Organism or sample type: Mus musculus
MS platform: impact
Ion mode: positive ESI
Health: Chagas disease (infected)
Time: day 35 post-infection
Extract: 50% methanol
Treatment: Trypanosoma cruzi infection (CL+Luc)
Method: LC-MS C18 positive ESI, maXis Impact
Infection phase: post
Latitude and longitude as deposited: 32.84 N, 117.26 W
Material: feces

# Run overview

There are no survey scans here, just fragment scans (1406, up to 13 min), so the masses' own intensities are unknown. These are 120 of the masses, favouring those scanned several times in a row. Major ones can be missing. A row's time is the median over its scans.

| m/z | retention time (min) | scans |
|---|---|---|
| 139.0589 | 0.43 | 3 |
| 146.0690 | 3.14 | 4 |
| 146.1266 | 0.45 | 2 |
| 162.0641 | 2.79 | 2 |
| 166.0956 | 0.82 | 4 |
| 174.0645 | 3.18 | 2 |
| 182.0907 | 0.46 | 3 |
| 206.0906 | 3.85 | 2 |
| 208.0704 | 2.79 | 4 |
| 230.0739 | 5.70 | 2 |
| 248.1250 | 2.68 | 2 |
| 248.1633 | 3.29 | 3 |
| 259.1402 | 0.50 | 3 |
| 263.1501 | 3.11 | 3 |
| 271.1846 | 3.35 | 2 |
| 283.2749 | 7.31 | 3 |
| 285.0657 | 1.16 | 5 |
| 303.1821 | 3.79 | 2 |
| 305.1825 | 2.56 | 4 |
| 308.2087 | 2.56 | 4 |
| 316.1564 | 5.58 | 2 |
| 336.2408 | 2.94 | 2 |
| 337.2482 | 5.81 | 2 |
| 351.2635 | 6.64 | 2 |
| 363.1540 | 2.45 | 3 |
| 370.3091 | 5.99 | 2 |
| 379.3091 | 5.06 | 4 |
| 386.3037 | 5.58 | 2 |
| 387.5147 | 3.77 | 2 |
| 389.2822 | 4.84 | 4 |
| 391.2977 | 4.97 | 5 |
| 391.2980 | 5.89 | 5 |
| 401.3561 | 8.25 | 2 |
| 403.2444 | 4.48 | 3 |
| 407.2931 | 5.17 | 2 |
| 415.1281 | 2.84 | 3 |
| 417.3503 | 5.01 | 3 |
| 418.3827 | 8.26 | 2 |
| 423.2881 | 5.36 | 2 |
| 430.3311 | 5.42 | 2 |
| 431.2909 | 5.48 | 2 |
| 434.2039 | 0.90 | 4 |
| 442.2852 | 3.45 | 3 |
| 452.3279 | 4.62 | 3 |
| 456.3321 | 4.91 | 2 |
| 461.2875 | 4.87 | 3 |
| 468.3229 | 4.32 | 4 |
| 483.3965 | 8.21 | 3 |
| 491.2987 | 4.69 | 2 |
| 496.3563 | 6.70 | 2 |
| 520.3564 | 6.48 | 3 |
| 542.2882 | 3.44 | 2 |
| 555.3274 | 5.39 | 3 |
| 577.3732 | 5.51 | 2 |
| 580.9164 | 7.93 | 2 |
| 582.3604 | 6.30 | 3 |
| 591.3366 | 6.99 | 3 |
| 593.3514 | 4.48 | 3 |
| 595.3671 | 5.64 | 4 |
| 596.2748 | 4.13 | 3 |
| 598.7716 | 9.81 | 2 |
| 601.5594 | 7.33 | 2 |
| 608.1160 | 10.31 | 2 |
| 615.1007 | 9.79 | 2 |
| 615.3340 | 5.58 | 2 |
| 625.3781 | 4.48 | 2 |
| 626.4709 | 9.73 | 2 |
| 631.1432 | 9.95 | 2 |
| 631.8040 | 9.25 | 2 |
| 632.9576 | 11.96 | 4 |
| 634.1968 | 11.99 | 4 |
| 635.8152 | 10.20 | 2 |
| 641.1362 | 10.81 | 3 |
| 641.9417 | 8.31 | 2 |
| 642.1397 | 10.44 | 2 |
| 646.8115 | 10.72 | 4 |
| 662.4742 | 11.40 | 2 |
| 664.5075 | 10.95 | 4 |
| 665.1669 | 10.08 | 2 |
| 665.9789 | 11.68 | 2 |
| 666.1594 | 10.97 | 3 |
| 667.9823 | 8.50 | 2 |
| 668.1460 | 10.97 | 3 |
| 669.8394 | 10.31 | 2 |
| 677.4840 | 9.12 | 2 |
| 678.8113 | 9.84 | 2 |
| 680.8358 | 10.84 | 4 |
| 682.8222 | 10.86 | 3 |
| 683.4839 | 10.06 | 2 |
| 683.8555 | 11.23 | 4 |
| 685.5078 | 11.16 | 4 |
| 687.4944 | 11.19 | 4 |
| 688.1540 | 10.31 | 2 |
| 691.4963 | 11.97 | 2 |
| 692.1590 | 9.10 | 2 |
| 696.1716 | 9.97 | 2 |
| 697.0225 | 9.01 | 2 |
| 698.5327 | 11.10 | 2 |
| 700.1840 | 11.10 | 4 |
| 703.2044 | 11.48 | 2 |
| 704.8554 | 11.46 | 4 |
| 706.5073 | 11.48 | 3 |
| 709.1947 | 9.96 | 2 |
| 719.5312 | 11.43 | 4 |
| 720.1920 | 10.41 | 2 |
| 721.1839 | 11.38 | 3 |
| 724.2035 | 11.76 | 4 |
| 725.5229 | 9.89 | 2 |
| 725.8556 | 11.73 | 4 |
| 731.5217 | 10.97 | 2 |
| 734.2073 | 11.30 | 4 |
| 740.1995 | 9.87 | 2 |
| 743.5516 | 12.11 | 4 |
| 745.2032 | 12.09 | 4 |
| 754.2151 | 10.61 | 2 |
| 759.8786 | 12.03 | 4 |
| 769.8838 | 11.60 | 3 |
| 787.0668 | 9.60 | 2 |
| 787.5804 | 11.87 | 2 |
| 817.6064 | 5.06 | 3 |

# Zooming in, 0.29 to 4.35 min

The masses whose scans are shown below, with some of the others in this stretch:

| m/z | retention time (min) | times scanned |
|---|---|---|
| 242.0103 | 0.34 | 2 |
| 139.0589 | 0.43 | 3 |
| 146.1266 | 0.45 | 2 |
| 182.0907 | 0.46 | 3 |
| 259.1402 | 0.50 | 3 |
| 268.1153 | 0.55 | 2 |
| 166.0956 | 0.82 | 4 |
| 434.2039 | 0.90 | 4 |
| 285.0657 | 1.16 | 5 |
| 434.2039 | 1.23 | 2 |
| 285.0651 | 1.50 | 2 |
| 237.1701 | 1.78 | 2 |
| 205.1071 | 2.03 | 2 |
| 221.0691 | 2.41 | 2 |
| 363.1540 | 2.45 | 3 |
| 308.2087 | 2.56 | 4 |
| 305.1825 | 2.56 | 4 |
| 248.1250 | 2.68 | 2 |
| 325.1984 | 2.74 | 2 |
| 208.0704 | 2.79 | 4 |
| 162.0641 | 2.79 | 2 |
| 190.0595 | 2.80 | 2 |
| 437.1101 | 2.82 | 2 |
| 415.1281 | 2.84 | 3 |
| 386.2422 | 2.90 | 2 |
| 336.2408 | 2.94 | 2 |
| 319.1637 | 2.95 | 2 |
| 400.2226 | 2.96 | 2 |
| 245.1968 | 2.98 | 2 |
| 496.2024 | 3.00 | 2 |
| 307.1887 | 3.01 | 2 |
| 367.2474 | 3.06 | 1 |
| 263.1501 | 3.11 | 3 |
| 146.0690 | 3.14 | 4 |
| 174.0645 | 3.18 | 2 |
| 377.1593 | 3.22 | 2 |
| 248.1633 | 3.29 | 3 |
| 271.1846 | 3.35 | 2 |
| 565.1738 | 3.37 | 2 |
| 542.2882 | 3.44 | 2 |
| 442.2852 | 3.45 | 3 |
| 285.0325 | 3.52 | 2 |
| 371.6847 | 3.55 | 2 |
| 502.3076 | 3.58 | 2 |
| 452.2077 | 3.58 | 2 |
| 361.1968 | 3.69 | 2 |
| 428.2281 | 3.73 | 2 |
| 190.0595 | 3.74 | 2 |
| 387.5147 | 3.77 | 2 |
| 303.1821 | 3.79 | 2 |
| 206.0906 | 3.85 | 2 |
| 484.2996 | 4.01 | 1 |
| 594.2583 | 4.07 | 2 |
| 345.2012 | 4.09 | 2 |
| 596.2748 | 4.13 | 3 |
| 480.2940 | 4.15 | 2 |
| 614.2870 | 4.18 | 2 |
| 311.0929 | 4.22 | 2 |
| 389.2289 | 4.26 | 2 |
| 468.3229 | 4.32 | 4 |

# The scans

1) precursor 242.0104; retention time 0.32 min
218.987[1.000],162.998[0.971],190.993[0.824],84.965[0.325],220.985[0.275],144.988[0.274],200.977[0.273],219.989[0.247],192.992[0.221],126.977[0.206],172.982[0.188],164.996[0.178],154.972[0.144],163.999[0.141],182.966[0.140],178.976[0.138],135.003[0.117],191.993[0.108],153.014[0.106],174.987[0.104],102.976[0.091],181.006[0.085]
Reads as inorganic or metal-containing ion. (p = 0.80)

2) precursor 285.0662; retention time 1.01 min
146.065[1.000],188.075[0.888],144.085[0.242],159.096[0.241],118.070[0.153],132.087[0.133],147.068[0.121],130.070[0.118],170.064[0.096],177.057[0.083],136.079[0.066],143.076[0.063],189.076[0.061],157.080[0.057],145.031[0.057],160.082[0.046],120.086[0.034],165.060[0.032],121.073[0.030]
Tentative composition C11H14N2O5P+. Much of the strong signal is not assigned to this ion.

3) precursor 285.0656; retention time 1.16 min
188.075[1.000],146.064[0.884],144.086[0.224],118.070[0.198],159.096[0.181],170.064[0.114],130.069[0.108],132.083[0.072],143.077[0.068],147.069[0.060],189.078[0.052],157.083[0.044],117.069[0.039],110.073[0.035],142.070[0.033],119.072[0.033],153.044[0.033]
Tentative composition C11H14N2O5P+. Much of the strong signal is not assigned to this ion.

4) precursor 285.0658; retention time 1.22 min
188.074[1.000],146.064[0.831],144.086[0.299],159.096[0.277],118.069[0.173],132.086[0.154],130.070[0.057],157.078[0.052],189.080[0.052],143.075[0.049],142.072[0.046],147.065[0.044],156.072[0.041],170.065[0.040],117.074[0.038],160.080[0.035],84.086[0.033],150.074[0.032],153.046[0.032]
Tentative composition C11H14N2O5P+. Much of the strong signal is not assigned to this ion.

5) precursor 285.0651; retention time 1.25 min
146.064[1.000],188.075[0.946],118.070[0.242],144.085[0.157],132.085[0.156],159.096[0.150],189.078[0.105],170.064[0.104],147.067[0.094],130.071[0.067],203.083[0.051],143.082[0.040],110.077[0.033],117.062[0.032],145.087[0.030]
Tentative composition C11H14N2O5P+. Much of the strong signal is not assigned to this ion.

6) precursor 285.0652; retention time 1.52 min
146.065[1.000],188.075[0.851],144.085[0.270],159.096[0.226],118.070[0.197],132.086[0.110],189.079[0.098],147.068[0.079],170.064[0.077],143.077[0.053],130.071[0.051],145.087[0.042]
Tentative composition C11H14N2O5P+. Much of the strong signal is not assigned to this ion.

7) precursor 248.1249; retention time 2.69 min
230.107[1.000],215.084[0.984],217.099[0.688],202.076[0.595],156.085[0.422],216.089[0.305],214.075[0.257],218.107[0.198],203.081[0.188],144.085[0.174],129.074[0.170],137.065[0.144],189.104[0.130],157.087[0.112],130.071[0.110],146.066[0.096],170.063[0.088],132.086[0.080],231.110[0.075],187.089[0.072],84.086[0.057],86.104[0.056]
Reads as metal adduct ion. (p = 0.51)

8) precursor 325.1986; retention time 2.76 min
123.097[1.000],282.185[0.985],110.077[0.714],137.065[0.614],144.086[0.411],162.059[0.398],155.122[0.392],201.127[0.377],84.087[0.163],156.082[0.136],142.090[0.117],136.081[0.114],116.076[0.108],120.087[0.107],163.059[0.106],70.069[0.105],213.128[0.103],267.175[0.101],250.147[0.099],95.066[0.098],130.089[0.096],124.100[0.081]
Low-mass fragments fit 156.082 C11H10N+. Formula: undetermined. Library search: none.

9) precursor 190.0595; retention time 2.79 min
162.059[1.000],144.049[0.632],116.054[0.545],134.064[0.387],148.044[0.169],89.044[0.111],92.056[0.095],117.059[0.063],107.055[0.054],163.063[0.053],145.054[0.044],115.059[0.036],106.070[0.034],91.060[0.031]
Probably not a sample metabolite as such: aluminium adduct ion, AlC10H11O2+. (p = 0.58)

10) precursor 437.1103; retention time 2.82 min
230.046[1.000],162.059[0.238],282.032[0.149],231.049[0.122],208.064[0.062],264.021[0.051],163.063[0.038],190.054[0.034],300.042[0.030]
Formula: undetermined. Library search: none.

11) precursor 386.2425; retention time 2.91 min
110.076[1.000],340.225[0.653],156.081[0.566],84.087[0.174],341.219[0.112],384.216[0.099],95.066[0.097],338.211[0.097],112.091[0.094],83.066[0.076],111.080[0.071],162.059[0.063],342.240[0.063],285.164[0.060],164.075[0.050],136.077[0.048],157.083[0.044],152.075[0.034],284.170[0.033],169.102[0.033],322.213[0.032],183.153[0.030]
Tentative composition C17H32N5O5+. Another ion of the same compound would help confirm this.

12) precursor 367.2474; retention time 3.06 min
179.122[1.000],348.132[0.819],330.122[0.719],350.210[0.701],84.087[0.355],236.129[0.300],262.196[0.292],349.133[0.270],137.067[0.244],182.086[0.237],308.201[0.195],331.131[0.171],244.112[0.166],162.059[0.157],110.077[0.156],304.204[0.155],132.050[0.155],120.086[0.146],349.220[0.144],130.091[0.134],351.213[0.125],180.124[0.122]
Formula: undetermined. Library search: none.

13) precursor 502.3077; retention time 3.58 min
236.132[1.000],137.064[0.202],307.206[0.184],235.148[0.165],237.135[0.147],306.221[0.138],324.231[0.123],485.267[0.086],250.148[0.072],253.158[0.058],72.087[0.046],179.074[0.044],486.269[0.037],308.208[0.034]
Tentative formulas, best first: C22H50NO7P2+, score 0.10. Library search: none.

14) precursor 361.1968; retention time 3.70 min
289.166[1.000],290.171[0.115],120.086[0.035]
Tentative formulas, best first: C20H29N2O2S+, score 0.10. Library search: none.

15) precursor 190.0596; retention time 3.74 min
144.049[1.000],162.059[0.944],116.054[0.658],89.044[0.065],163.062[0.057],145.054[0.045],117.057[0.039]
Probably not a sample metabolite as such: aluminium adduct ion, AlC10H11O2+. (p = 0.58)

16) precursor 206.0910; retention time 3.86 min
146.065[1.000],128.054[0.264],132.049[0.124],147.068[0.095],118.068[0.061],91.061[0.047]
Tentative formulas, best first: C8H11F3N3+, score 1.00. The first would be C8H10F3N3 as [M+H]+. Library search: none.

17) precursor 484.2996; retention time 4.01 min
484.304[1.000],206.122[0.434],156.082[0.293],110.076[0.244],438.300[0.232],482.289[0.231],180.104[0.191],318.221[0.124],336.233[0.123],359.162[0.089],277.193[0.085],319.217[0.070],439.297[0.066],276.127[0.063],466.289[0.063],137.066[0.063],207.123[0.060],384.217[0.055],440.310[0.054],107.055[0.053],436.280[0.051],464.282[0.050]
Losses from the precursor: H2O to 466.289, CO2 to 440.310. Formula: undetermined. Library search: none.

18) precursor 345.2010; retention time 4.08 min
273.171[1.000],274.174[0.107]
Tentative formulas, best first: C20H29N2OS+, score 0.49. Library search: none.

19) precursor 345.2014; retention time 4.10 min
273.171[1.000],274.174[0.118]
Tentative formulas, best first: C20H29N2OS+, score 0.22. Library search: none.

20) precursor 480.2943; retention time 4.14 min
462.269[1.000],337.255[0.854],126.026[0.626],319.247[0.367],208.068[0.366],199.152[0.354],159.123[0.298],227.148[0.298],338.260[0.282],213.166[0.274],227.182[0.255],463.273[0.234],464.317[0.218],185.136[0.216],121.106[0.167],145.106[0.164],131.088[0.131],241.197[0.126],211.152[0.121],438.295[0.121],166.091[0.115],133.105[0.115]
Tentative composition C26H42NO7+. This spectrum alone may not be enough to confirm it. Much of the strong signal is not assigned to this ion.

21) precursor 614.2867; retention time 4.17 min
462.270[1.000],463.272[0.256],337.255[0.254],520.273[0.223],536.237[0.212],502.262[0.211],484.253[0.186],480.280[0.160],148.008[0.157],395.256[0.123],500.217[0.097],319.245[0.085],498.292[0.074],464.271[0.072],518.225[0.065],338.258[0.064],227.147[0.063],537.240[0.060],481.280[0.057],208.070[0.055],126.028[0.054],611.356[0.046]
Ion C26H49N2O10S2+, likely [M+NH4]+ of C26H45NO10S2; structure open. What was isolated is the M+1 isotope of that ion. (p = 0.75)

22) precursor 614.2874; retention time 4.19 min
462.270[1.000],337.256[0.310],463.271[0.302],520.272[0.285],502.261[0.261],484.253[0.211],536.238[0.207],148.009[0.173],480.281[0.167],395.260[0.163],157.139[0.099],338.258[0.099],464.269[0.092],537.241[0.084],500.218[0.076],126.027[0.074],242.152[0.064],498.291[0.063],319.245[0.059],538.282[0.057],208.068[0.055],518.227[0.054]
Tentative composition C26H49N2O10S2+. What was isolated is the M+1 isotope of that ion. (p = 0.63)

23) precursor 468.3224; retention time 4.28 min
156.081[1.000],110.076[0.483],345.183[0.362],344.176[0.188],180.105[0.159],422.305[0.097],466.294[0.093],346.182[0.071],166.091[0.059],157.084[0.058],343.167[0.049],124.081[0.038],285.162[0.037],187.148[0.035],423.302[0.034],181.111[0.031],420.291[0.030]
Tentative composition C28H42N3O3+. A better scan would help confirm this.

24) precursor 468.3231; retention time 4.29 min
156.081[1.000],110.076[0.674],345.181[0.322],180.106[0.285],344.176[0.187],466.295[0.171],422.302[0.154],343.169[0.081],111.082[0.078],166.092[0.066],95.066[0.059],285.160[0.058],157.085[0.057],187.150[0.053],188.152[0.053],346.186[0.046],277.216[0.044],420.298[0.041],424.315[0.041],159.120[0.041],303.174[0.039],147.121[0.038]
Tentative composition C28H42N3O3+. A better scan would help confirm this.

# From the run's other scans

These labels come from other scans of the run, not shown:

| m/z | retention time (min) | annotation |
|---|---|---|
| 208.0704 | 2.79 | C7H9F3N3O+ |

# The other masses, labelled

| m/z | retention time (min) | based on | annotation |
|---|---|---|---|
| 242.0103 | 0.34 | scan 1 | probably an inorganic or metal-containing ion |
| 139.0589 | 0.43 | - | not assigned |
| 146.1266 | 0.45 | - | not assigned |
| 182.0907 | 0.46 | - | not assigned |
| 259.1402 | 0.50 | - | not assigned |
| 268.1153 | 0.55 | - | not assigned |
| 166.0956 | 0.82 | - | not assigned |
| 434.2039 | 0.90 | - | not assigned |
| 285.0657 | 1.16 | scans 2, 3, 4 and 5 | tentatively C11H14N2O5P+ (the spectrum may be mixed) |
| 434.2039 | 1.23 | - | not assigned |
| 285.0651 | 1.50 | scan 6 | tentatively C11H14N2O5P+ (the spectrum may be mixed) |
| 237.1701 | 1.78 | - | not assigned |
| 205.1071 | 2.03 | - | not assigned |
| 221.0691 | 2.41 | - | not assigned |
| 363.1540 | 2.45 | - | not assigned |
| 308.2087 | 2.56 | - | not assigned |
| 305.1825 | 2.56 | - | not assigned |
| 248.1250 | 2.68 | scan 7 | probably a metal adduct ion |
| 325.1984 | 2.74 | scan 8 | not assigned |
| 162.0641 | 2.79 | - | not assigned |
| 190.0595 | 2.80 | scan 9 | probably an aluminium adduct ion |
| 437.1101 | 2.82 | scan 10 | not assigned |
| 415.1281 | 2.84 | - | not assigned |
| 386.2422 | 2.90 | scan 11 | tentatively C17H32N5O5+ |
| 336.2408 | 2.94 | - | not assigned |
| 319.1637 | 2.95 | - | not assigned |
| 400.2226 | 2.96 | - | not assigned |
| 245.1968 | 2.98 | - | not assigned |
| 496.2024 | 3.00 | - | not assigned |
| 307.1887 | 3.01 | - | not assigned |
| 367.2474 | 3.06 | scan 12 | not assigned |
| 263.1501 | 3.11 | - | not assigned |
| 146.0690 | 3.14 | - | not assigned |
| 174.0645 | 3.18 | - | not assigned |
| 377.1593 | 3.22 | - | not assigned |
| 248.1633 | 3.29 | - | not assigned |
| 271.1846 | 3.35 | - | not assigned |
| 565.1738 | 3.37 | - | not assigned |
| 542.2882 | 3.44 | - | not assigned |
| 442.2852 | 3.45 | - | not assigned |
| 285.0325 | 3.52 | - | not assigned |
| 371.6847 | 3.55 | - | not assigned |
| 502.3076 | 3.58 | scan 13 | not assigned |
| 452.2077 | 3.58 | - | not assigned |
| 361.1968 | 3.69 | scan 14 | not assigned |
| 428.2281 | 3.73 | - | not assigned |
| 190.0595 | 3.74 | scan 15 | probably an aluminium adduct ion |
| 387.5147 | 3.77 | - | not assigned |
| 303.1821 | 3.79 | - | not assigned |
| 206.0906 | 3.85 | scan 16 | not assigned |
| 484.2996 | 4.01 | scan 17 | not assigned |
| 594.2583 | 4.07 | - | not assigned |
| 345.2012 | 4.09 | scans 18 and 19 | not assigned |
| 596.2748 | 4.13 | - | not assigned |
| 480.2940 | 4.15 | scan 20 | tentatively C26H42NO7+ (the spectrum may be mixed) |
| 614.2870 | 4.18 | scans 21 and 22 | perhaps an isotope peak of C26H49N2O10S2+ |
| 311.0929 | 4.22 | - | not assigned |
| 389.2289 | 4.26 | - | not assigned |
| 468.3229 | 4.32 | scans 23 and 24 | tentatively C28H42N3O3+ |